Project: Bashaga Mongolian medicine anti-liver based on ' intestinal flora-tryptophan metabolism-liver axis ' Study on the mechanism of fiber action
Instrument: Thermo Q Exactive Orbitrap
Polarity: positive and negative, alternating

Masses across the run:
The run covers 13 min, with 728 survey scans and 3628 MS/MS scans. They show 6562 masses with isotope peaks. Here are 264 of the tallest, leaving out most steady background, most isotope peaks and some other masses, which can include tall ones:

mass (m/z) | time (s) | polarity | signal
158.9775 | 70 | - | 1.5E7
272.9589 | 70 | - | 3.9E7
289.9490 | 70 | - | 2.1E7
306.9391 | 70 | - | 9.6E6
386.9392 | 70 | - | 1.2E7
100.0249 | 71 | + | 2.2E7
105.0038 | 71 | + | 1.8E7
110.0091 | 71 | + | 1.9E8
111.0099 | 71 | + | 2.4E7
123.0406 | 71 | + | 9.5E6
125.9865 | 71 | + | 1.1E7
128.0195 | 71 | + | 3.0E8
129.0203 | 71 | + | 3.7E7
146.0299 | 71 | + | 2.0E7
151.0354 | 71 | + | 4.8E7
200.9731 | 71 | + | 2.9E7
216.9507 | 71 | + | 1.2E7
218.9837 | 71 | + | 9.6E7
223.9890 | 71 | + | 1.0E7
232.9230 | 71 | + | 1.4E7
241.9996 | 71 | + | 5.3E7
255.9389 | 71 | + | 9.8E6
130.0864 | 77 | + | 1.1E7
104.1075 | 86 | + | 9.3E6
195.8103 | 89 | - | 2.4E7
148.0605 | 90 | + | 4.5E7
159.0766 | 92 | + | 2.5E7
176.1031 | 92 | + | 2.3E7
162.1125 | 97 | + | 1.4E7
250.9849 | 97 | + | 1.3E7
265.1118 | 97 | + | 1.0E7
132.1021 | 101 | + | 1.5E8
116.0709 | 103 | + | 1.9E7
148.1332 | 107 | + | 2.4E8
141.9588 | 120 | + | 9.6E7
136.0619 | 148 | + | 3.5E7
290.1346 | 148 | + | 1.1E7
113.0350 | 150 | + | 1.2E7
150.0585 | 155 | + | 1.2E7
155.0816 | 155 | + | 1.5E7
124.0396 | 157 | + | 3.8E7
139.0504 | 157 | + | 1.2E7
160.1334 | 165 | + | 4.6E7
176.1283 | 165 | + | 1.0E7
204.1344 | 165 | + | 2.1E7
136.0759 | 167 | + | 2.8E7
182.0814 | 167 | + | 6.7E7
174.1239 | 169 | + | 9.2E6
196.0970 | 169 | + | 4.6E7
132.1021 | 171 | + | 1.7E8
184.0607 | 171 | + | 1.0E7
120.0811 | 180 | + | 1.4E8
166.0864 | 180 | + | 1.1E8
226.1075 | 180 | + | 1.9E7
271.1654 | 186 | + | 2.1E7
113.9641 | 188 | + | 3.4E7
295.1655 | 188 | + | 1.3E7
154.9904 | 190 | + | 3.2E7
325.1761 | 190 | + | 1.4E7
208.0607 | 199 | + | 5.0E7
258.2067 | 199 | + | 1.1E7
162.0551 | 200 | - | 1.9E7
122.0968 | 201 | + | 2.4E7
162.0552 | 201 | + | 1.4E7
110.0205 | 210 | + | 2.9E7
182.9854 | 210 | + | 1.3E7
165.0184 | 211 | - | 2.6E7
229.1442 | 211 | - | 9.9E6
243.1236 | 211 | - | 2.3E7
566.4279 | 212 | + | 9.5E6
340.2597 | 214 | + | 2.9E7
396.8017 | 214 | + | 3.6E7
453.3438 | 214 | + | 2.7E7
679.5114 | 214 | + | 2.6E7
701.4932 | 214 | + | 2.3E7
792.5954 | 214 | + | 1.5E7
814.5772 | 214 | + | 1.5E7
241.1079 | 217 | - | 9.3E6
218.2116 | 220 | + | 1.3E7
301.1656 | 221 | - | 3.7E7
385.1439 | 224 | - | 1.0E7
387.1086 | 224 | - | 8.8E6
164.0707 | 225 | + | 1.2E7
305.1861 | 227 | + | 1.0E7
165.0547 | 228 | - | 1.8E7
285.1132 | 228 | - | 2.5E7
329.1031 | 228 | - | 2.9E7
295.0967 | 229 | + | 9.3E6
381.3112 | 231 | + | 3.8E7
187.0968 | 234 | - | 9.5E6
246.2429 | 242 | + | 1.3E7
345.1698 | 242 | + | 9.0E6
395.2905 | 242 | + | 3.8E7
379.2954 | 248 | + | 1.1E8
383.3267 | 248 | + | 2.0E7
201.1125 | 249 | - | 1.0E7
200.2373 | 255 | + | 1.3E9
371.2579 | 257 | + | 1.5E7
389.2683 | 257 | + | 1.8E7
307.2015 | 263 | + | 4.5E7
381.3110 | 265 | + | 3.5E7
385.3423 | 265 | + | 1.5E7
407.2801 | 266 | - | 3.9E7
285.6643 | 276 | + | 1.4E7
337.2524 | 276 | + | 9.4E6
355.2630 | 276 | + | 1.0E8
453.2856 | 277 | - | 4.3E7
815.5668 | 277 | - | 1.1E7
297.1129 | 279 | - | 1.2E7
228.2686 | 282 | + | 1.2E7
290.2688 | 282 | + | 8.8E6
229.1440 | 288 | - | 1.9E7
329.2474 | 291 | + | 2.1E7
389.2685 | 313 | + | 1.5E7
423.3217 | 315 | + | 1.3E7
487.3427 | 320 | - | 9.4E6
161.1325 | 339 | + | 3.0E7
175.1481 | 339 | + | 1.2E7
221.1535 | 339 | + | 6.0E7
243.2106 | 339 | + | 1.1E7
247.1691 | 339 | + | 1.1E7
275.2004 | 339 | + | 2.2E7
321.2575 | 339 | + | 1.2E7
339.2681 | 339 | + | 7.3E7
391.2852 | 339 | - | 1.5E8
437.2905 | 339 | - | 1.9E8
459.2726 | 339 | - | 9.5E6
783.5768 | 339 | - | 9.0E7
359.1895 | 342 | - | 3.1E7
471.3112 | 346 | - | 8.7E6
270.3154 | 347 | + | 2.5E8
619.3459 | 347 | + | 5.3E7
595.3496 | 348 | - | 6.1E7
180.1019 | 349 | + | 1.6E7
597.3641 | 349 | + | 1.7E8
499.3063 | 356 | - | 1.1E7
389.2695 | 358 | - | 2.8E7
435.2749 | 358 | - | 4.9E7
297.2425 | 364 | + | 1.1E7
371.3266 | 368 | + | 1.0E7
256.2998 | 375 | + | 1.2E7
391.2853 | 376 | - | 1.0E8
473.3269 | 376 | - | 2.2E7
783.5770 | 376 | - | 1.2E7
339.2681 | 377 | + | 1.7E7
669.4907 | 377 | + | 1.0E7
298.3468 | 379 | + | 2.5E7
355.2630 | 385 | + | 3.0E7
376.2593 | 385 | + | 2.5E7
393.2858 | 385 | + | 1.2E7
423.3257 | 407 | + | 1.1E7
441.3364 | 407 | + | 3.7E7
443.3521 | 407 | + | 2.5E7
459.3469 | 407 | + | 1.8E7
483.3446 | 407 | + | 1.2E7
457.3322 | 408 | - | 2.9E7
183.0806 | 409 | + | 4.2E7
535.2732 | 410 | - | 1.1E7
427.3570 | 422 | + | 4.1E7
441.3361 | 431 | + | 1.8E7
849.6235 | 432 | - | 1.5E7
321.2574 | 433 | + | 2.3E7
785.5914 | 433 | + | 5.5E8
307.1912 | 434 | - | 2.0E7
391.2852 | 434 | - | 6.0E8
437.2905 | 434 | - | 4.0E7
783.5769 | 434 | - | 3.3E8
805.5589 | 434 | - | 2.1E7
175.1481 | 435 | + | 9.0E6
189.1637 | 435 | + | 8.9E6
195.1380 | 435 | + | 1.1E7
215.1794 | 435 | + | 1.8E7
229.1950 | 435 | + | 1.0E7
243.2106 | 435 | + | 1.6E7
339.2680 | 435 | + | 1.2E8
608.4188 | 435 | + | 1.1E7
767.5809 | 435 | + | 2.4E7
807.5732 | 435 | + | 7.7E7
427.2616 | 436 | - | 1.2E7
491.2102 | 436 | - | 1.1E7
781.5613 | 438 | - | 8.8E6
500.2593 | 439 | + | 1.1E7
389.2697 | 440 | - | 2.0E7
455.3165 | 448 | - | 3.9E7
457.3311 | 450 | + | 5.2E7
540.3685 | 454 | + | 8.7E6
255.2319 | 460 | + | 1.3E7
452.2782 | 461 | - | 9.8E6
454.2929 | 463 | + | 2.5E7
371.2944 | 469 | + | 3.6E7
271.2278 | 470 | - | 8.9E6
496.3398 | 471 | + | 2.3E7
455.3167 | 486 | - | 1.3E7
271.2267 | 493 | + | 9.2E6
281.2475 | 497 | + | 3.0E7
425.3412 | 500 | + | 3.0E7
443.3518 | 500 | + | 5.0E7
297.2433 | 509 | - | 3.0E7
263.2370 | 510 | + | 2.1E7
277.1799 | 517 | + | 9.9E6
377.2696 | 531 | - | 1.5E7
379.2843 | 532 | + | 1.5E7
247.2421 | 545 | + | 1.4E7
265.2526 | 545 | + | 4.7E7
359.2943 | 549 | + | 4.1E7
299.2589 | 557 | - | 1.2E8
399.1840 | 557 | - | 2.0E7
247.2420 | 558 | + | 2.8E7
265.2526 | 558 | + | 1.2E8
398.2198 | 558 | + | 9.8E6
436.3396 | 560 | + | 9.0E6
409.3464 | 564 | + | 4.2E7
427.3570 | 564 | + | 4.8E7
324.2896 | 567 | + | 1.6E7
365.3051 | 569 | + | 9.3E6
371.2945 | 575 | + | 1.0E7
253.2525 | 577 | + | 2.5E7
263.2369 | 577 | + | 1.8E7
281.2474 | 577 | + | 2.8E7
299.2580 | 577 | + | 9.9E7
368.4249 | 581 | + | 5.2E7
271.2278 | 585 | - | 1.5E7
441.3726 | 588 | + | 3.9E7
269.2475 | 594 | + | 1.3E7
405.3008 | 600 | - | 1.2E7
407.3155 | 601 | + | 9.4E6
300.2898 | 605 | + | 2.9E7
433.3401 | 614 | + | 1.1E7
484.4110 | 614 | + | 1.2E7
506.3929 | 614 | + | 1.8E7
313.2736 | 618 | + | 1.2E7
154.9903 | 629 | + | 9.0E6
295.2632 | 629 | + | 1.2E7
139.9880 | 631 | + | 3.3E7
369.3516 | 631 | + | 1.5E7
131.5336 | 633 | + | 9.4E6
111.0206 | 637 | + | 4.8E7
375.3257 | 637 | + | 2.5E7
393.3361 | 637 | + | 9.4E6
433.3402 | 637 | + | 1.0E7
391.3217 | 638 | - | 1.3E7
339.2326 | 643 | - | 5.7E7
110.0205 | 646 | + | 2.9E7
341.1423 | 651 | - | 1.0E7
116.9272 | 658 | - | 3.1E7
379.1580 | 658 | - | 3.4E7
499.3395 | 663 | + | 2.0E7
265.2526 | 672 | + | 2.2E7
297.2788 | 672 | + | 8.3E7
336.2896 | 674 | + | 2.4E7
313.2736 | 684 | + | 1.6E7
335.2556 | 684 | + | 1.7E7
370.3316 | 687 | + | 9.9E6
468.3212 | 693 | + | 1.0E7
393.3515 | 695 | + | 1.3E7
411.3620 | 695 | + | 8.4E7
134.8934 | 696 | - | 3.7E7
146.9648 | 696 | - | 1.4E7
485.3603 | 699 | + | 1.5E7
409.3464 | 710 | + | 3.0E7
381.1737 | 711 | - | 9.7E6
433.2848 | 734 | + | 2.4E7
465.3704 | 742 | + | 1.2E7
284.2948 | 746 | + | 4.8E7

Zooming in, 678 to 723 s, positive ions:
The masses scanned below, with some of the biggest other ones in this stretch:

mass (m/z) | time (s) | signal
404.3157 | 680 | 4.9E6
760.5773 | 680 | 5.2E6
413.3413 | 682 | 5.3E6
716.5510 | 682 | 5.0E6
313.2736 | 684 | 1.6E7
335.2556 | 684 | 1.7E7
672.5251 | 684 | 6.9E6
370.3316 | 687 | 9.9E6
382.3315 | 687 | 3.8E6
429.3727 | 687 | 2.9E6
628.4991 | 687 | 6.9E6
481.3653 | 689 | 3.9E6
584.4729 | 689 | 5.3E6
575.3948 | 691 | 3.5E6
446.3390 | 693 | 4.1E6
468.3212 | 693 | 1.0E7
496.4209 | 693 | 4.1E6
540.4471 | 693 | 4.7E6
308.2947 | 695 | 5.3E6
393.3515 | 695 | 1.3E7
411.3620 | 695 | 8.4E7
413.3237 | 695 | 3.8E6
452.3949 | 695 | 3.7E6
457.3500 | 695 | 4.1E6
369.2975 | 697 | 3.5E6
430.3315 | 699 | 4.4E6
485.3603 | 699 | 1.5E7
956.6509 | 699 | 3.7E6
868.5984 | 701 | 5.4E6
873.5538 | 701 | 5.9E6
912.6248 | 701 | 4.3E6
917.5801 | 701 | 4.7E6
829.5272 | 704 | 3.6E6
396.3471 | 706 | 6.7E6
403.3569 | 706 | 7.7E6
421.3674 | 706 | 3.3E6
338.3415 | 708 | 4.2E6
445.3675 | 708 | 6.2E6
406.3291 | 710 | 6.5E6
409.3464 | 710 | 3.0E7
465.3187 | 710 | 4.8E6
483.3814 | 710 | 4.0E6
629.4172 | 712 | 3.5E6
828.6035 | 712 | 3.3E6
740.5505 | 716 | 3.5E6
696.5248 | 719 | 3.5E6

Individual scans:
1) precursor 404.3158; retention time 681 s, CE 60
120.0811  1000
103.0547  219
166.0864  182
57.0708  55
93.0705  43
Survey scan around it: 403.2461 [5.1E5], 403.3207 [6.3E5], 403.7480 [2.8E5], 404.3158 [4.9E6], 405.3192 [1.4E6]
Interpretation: Likely Phe-C16:0, CCCCCCCCCCCCCCCC(=O)NC(Cc1ccccc1)C(=O)O or a close isomer (C25H41NO3, [M+H]+).
Assigned peaks: 57.0708: C4H9+; 93.0705: C7H9+; 103.0547: C8H7+; 120.0811: C8H10N+; 166.0864: C9H12NO2+

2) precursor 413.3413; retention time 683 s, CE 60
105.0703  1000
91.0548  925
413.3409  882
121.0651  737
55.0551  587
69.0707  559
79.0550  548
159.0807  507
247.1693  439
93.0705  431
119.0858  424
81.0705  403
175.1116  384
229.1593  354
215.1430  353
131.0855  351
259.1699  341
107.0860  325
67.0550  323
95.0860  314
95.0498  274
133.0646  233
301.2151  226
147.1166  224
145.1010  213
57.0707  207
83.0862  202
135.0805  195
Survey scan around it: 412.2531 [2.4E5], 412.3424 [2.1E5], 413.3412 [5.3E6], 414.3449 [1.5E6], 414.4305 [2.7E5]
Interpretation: Composition C28H45O2+; not identified further.
Assigned peaks: 55.0551: C4H7+; 57.0707: C4H9+; 67.0550: C5H7+; 69.0707: C5H9+; 79.0550: C6H7+; 81.0705: C6H9+; 83.0862: C6H11+; 91.0548: C7H7+; 93.0705: C7H9+; 95.0498: C6H7O+; 95.0860: C7H11+; 105.0703: C8H9+; 107.0860: C8H11+; 119.0858: C9H11+; 121.0651: C8H9O+; 131.0855: C10H11+; 133.0646: C9H9O+; 135.0805: C9H11O+; 145.1010: C11H13+; 147.1166: C11H15+; 159.0807: C11H11O+; 175.1116: C12H15O+; 229.1593: C16H21O+; 259.1699: C17H23O2+; 413.3409: precursor

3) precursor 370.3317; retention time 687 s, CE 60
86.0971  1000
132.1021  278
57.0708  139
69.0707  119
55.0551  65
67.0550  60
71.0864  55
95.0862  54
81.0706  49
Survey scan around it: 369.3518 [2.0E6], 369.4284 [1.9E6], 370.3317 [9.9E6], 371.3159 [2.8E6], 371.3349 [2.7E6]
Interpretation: C22H44NO3+; most likely C22H43NO3 as [M+H]+. No structure assigned. Likely class: Carboxylic acids and derivatives.
Assigned peaks: 55.0551: C4H7+; 57.0708: C4H9+; 67.0550: C5H7+; 69.0707: C5H9+; 71.0864: C5H11+; 81.0706: C6H9+; 86.0971: C5H12N+; 95.0862: C7H11+; 132.1021: C6H14NO2+

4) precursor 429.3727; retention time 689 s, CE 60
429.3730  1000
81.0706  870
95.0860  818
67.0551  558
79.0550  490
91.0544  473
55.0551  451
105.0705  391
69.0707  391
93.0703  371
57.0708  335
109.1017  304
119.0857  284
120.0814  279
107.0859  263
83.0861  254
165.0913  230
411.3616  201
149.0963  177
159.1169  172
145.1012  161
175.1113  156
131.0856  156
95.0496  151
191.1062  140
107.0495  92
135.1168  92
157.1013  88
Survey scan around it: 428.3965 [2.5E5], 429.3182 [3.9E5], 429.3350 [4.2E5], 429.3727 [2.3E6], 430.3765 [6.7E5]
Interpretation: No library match. No confident formula. Small ions: 149.0963 C10H13O+, 120.0814 C8H10N+, 119.0857 C9H11+, 109.1017 C8H13+, 107.0859 C8H11+, 107.0495 C7H7O+, 105.0705 C8H9+, 95.0860 C7H11+, 95.0496 C6H7O+, 93.0703 C7H9+, 91.0544 C7H7+, 83.0861 C6H11+, 81.0706 C6H9+, 79.0550 C6H7+, 69.0707 C5H9+.

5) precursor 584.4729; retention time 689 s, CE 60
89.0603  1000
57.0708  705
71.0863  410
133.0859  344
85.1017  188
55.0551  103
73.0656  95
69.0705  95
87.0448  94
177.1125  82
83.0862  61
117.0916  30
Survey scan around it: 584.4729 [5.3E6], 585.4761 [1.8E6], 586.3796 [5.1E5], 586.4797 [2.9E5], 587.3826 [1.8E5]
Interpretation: [M+NH4]+ of C30H62O9; a weak lead is CCCCCCCCCCCCCCOCCOCCOCCOCCOCCOCCOCCOCCO or something close to it. Likely class: Organooxygen compounds.
Assigned peaks: 55.0551: C4H7+; 57.0708: C4H9+; 69.0705: C5H9+; 71.0863: C5H11+; 73.0656: C4H9O+; 83.0862: C6H11+; 85.1017: C6H13+; 87.0448: C4H7O2+; 89.0603: C4H9O2+; 133.0859: C6H13O3+; 177.1125: C8H17O4+

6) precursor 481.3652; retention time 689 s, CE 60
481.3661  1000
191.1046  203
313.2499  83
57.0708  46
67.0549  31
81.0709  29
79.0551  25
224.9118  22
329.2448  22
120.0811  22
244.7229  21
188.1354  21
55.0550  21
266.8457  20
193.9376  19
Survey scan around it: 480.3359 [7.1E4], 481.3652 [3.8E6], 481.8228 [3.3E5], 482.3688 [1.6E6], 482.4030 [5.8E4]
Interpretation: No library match. No confident formula. Small ions: 120.0811 C8H10N+, 67.0549 C5H7+.

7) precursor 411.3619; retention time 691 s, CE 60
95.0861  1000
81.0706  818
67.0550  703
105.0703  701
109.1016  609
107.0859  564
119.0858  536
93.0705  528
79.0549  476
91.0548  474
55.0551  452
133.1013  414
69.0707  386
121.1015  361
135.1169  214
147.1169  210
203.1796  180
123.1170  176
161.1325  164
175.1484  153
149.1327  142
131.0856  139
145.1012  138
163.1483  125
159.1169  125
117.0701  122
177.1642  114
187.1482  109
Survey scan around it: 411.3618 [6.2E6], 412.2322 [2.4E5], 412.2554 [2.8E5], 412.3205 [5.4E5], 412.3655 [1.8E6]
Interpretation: Composition C29H47O+; not identified further.
Assigned peaks: 55.0551: C4H7+; 67.0550: C5H7+; 69.0707: C5H9+; 79.0549: C6H7+; 81.0706: C6H9+; 91.0548: C7H7+; 93.0705: C7H9+; 95.0861: C7H11+; 105.0703: C8H9+; 107.0859: C8H11+; 109.1016: C8H13+; 117.0701: C9H9+; 119.0858: C9H11+; 121.1015: C9H13+; 123.1170: C9H15+; 131.0856: C10H11+; 133.1013: C10H13+; 135.1169: C10H15+; 145.1012: C11H13+; 147.1169: C11H15+; 149.1327: C11H17+; 159.1169: C12H15+; 161.1325: C12H17+; 163.1483: C12H19+; 175.1484: C13H19+; 177.1642: C13H21+; 187.1482: C14H19+; 203.1796: C15H23+

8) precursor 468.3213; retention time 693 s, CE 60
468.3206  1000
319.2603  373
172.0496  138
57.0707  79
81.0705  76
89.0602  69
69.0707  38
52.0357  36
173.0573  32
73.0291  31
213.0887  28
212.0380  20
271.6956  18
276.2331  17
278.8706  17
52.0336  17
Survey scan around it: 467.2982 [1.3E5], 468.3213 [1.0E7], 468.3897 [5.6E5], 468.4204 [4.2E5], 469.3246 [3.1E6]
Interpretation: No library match. No confident formula. Small ions: 89.0602 C4H9O2+, 81.0705 C6H9+, 73.0291 C3H5O2+, 69.0707 C5H9+.

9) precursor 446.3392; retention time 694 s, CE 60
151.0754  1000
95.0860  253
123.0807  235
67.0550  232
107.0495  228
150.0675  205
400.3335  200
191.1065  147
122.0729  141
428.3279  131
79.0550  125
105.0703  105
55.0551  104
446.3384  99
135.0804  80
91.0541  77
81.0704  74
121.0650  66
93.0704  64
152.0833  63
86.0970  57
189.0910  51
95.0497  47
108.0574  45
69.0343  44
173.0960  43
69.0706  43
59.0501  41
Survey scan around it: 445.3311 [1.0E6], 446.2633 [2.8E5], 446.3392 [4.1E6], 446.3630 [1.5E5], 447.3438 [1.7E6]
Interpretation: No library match. No confident formula. Small ions: 123.0807 C8H11O+, 121.0650 C8H9O+, 107.0495 C7H7O+, 105.0703 C8H9+, 95.0860 C7H11+, 93.0704 C7H9+, 86.0970 C5H12N+, 81.0704 C6H9+, 79.0550 C6H7+.

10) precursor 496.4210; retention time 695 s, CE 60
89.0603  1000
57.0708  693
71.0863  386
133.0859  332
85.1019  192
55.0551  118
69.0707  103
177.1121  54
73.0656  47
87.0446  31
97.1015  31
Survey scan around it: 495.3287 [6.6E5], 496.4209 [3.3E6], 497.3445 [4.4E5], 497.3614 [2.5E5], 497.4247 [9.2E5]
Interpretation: [M+NH4]+ of C26H54O7; a weak lead is 3,6,9,12,15,18-Hexaoxadotriacontan-1-ol, CCCCCCCCCCCCCCOCCOCCOCCOCCOCCOCCO or something close to it. Likely class: Organooxygen compounds.
Assigned peaks: 55.0551: C4H7+; 57.0708: C4H9+; 69.0707: C5H9+; 71.0863: C5H11+; 73.0656: C4H9O+; 85.1019: C6H13+

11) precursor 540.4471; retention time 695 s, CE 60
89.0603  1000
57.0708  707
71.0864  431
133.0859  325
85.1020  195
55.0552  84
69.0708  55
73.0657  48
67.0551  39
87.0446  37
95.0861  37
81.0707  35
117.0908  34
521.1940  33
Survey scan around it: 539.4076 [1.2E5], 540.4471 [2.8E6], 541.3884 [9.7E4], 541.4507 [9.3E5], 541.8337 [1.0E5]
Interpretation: C28H62NO8+; most likely C28H58O8 as [M+NH4]+. No structure assigned. Likely class: Organooxygen compounds.
Candidates for C28H58O8 [M+NH4]+, with the chance of each: CCCCCCCCCCCCCCOCCOCCOCCOCCOCCOCCOCCO 0.48; none of these 0.52
Assigned peaks: 55.0552: C4H7+; 57.0708: C4H9+; 69.0708: C5H9+; 71.0864: C5H11+; 73.0657: C4H9O+; 85.1020: C6H13+

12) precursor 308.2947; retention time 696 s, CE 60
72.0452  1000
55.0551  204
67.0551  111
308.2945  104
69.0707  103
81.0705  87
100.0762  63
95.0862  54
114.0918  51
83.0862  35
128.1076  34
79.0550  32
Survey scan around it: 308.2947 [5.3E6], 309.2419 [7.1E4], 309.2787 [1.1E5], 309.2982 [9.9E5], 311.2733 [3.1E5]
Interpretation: A weak lead: FA 18:2 amide of dimethylamine, C20H37NO, [M+H]+.
Assigned peaks: 55.0551: C4H7+; 67.0551: C5H7+; 69.0707: C5H9+; 72.0452: C3H6NO+; 81.0705: C6H9+; 95.0862: C7H11+; 100.0762: C5H10NO+; 114.0918: C6H12NO+; 308.2945: precursor

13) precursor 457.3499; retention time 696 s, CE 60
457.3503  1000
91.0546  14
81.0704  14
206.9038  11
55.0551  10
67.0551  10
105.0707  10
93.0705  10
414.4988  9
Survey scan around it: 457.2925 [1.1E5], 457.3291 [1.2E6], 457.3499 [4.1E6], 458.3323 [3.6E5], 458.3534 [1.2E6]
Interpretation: C24H50NaO6+; most likely C24H50O6 as [M+Na]+. No structure assigned. Likely class: Organooxygen compounds. Another ion of the same compound would help confirm this.
Assigned peaks: 55.0551: C4H7+; 67.0551: C5H7+; 81.0704: C6H9+; 91.0546: C7H7+; 93.0705: C7H9+; 105.0707: C8H9+; 457.3503: precursor

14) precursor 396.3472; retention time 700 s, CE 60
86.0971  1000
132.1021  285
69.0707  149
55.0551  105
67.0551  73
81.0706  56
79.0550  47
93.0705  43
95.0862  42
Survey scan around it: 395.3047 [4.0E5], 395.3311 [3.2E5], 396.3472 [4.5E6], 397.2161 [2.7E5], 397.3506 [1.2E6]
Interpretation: C24H46NO3+; most likely C24H45NO3 as [M+H]+. No structure assigned. Likely class: Carboxylic acids and derivatives.
Assigned peaks: 55.0551: C4H7+; 67.0551: C5H7+; 69.0707: C5H9+; 79.0550: C6H7+; 81.0706: C6H9+; 86.0971: C5H12N+; 93.0705: C7H9+; 95.0862: C7H11+; 132.1021: C6H14NO2+

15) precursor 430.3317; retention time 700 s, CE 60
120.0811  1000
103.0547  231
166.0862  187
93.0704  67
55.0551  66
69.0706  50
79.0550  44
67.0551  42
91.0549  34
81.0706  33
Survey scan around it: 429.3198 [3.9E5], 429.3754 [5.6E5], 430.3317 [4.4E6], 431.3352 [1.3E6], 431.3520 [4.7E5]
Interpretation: A weak lead: FA 18:1 amide of phenylalanine, C27H43NO3, [M+H]+.
Assigned peaks: 55.0551: C4H7+; 67.0551: C5H7+; 69.0706: C5H9+; 79.0550: C6H7+; 93.0704: C7H9+; 103.0547: C8H7+; 120.0811: C8H10N+; 166.0862: C9H12NO2+

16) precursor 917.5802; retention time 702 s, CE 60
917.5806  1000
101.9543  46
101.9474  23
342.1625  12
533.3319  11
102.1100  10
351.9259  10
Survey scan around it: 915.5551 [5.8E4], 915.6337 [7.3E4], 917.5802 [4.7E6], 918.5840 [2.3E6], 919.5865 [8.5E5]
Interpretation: Best ion formula, uncertain: C46H86NaO16+. Another ion of the same compound would help confirm this.

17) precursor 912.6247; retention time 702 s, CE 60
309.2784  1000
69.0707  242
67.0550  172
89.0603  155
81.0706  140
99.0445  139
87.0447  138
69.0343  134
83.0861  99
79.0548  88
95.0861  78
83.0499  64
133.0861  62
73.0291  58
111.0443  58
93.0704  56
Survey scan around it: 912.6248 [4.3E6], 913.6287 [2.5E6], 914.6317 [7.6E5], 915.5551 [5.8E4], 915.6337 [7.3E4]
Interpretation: C46H90NO16+; most likely C46H86O16 as [M+NH4]+. No structure assigned.
Assigned peaks: 67.0550: C5H7+; 69.0343: C4H5O+; 69.0707: C5H9+; 73.0291: C3H5O2+; 79.0548: C6H7+; 81.0706: C6H9+; 83.0499: C5H7O+; 83.0861: C6H11+; 87.0447: C4H7O2+; 89.0603: C4H9O2+; 93.0704: C7H9+; 95.0861: C7H11+; 99.0445: C5H7O2+; 111.0443: C6H7O2+; 133.0861: C6H13O3+

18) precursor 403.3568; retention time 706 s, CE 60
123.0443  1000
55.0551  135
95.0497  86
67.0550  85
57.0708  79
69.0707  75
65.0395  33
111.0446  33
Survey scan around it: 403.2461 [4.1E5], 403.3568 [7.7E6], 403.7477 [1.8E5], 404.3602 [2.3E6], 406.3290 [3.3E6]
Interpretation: Composition C27H47O2+; not identified further.
Candidates for C27H46O2 [M+H]+, with the chance of each: 2-henicos-1-enylbenzene-1,3-diol, CCCCCCCCCCCCCCCCCCCC=Cc1c(O)cccc1O 0.14; CCCCCCCCCCCCCCCCCCCCCC1=CC(=O)C=CC1=O (in silico) 0.05; none of these 0.81
Assigned peaks: 55.0551: C4H7+; 57.0708: C4H9+; 67.0550: C5H7+; 69.0707: C5H9+; 95.0497: C6H7O+; 123.0443: C7H7O2+

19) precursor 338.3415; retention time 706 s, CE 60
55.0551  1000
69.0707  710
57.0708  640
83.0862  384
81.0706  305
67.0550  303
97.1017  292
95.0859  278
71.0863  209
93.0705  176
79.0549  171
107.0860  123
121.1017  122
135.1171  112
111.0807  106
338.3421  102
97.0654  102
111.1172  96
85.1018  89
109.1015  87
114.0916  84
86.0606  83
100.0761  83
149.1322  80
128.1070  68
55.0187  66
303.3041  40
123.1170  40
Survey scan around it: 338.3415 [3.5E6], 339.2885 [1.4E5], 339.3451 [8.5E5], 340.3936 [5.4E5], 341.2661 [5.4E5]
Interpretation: Composition C22H44NO+; not identified further. Likely class: Fatty Acyls.
Assigned peaks: 55.0187: C3H3O+; 55.0551: C4H7+; 57.0708: C4H9+; 67.0550: C5H7+; 69.0707: C5H9+; 71.0863: C5H11+; 79.0549: C6H7+; 81.0706: C6H9+; 83.0862: C6H11+; 85.1018: C6H13+; 86.0606: C4H8NO+; 93.0705: C7H9+; 95.0859: C7H11+; 97.0654: C6H9O+; 97.1017: C7H13+; 100.0761: C5H10NO+; 107.0860: C8H11+; 109.1015: C8H13+; 111.0807: C7H11O+; 111.1172: C8H15+; 114.0916: C6H12NO+; 121.1017: C9H13+; 128.1070: C7H14NO+; 135.1171: C10H15+; 149.1322: C11H17+; 338.3421: precursor

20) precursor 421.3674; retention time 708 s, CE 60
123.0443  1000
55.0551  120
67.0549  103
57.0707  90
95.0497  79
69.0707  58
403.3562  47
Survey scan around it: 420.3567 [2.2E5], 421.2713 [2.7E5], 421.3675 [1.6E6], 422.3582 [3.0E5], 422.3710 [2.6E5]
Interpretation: C27H49O3+; most likely C27H48O3 as [M+H]+. No structure assigned.
Candidates for C27H48O3 [M+H]+, with the chance of each: 5-(2-hydroxyhenicosyl)benzene-1,3-diol, CCCCCCCCCCCCCCCCCCCC(O)Cc1cc(O)cc(O)c1 (in silico) 0.14; (2,4-didecoxyphenyl)methanol, CCCCCCCCCCOc1ccc(CO)c(OCCCCCCCCCC)c1 0.04; CCCCCCC(O)CCCCCCCCCCCCCCc1cc(O)cc(O)c1 (in silico) 0.03; none of these 0.79
Assigned peaks: 55.0551: C4H7+; 57.0707: C4H9+; 67.0549: C5H7+; 69.0707: C5H9+; 95.0497: C6H7O+; 123.0443: C7H7O2+

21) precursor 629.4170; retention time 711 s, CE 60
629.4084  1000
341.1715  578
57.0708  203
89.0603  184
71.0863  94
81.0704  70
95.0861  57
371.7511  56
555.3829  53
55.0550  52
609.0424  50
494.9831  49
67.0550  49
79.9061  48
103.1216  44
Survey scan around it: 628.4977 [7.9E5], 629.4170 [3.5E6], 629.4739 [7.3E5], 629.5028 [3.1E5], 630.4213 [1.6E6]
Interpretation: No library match. No confident formula. Small ions: 95.0861 C7H11+, 89.0603 C4H9O2+, 81.0704 C6H9+, 71.0863 C5H11+, 67.0550 C5H7+.

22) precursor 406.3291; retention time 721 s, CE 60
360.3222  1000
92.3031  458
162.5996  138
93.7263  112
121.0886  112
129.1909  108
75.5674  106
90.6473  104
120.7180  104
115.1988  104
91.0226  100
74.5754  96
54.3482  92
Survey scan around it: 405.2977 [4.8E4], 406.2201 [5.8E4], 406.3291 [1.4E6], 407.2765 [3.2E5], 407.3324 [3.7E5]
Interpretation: Composition C23H45NNaO3+; not identified further. This scan alone may not settle the call. Much of the strong signal is not assigned to this ion.

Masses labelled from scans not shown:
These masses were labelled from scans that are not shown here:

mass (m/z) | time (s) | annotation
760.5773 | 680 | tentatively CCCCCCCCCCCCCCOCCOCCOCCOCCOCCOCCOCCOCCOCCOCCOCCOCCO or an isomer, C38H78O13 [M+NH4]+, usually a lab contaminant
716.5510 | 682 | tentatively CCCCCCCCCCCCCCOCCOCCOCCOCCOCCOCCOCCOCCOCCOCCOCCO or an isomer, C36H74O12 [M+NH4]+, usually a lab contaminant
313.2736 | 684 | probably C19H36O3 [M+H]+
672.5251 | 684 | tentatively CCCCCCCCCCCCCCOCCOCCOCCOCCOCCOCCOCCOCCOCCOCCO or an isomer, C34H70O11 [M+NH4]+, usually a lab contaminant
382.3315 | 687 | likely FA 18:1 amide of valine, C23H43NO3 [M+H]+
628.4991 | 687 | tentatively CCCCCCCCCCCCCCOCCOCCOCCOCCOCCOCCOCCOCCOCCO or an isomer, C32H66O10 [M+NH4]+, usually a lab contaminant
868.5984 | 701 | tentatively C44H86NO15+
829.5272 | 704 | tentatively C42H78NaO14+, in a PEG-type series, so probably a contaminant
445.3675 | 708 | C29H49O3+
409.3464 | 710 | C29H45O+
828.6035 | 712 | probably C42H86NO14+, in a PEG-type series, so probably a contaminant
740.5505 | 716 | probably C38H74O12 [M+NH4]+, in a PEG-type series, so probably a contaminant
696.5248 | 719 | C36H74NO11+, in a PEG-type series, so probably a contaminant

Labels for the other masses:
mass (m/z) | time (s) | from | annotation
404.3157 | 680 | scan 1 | likely Phe-C16:0 or an isomer, C25H41NO3 [M+H]+
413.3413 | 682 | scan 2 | C28H45O2+
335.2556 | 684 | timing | probably [M+Na]+ of the molecule that gives 313.2736 (C19H36O3)
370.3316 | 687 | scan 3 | probably C22H43NO3 [M+H]+
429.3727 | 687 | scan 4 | unassigned
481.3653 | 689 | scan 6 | unassigned
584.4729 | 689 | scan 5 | tentatively CCCCCCCCCCCCCCOCCOCCOCCOCCOCCOCCOCCOCCO or an isomer, C30H62O9 [M+NH4]+, usually a lab contaminant
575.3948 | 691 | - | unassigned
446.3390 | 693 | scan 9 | unassigned
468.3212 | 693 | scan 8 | unassigned
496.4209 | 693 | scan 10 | tentatively 3,6,9,12,15,18-Hexaoxadotriacontan-1-ol or an isomer, C26H54O7 [M+NH4]+, usually a lab contaminant
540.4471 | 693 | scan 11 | probably C28H58O8 [M+NH4]+, in a PEG-type series, so probably a contaminant
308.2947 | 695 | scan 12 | tentatively FA 18:2 amide of dimethylamine, C20H37NO [M+H]+
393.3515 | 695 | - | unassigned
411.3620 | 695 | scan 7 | C29H47O+
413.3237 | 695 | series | probably a PEG-type polymer or detergent, one of a series with steps of C2H4O
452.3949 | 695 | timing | probably [M+NH4]+ of the molecule that gives 457.3500 (C24H50O6), in a PEG-type series, so probably a contaminant
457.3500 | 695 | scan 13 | probably C24H50O6 [M+Na]+, in a PEG-type series, so probably a contaminant
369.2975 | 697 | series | probably a PEG-type polymer or detergent, one of a series with steps of C2H4O
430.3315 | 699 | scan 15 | tentatively FA 18:1 amide of phenylalanine, C27H43NO3 [M+H]+
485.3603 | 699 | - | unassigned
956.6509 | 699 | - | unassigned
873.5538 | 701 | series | probably a PEG-type polymer or detergent, one of a series with steps of C2H4O
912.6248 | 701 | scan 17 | probably C46H86O16 [M+NH4]+
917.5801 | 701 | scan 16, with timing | probably [M+Na]+ of the molecule that gives 912.6248 (C46H86O16)
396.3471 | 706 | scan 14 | probably C24H45NO3 [M+H]+
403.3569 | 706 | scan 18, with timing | probably [M+H-H2O]+ of the molecule that gives 421.3674 (C27H48O3)
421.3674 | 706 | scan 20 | probably C27H48O3 [M+H]+
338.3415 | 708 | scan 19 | C22H44NO+
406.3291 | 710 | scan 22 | probably C23H45NNaO3+ (the spectrum may be mixed)
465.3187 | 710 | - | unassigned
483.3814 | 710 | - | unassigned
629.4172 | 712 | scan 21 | unassigned

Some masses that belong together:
- At 684 s, 2 masses probably come from one molecule, C19H36O3: 313.2736 [M+H]+ and 335.2556 [M+Na]+.
- At 695 s, 2 masses probably come from one molecule, C24H50O6, in a PEG-type series, so probably a contaminant: 457.3500 [M+Na]+ and 452.3949 [M+NH4]+.
- At 701 s, 2 masses probably come from one molecule, C46H86O16: 912.6248 [M+NH4]+ and 917.5801 [M+Na]+.
- At 706 s, 2 masses probably come from one molecule, C27H48O3: 421.3674 [M+H]+ and 403.3569 [M+H-H2O]+.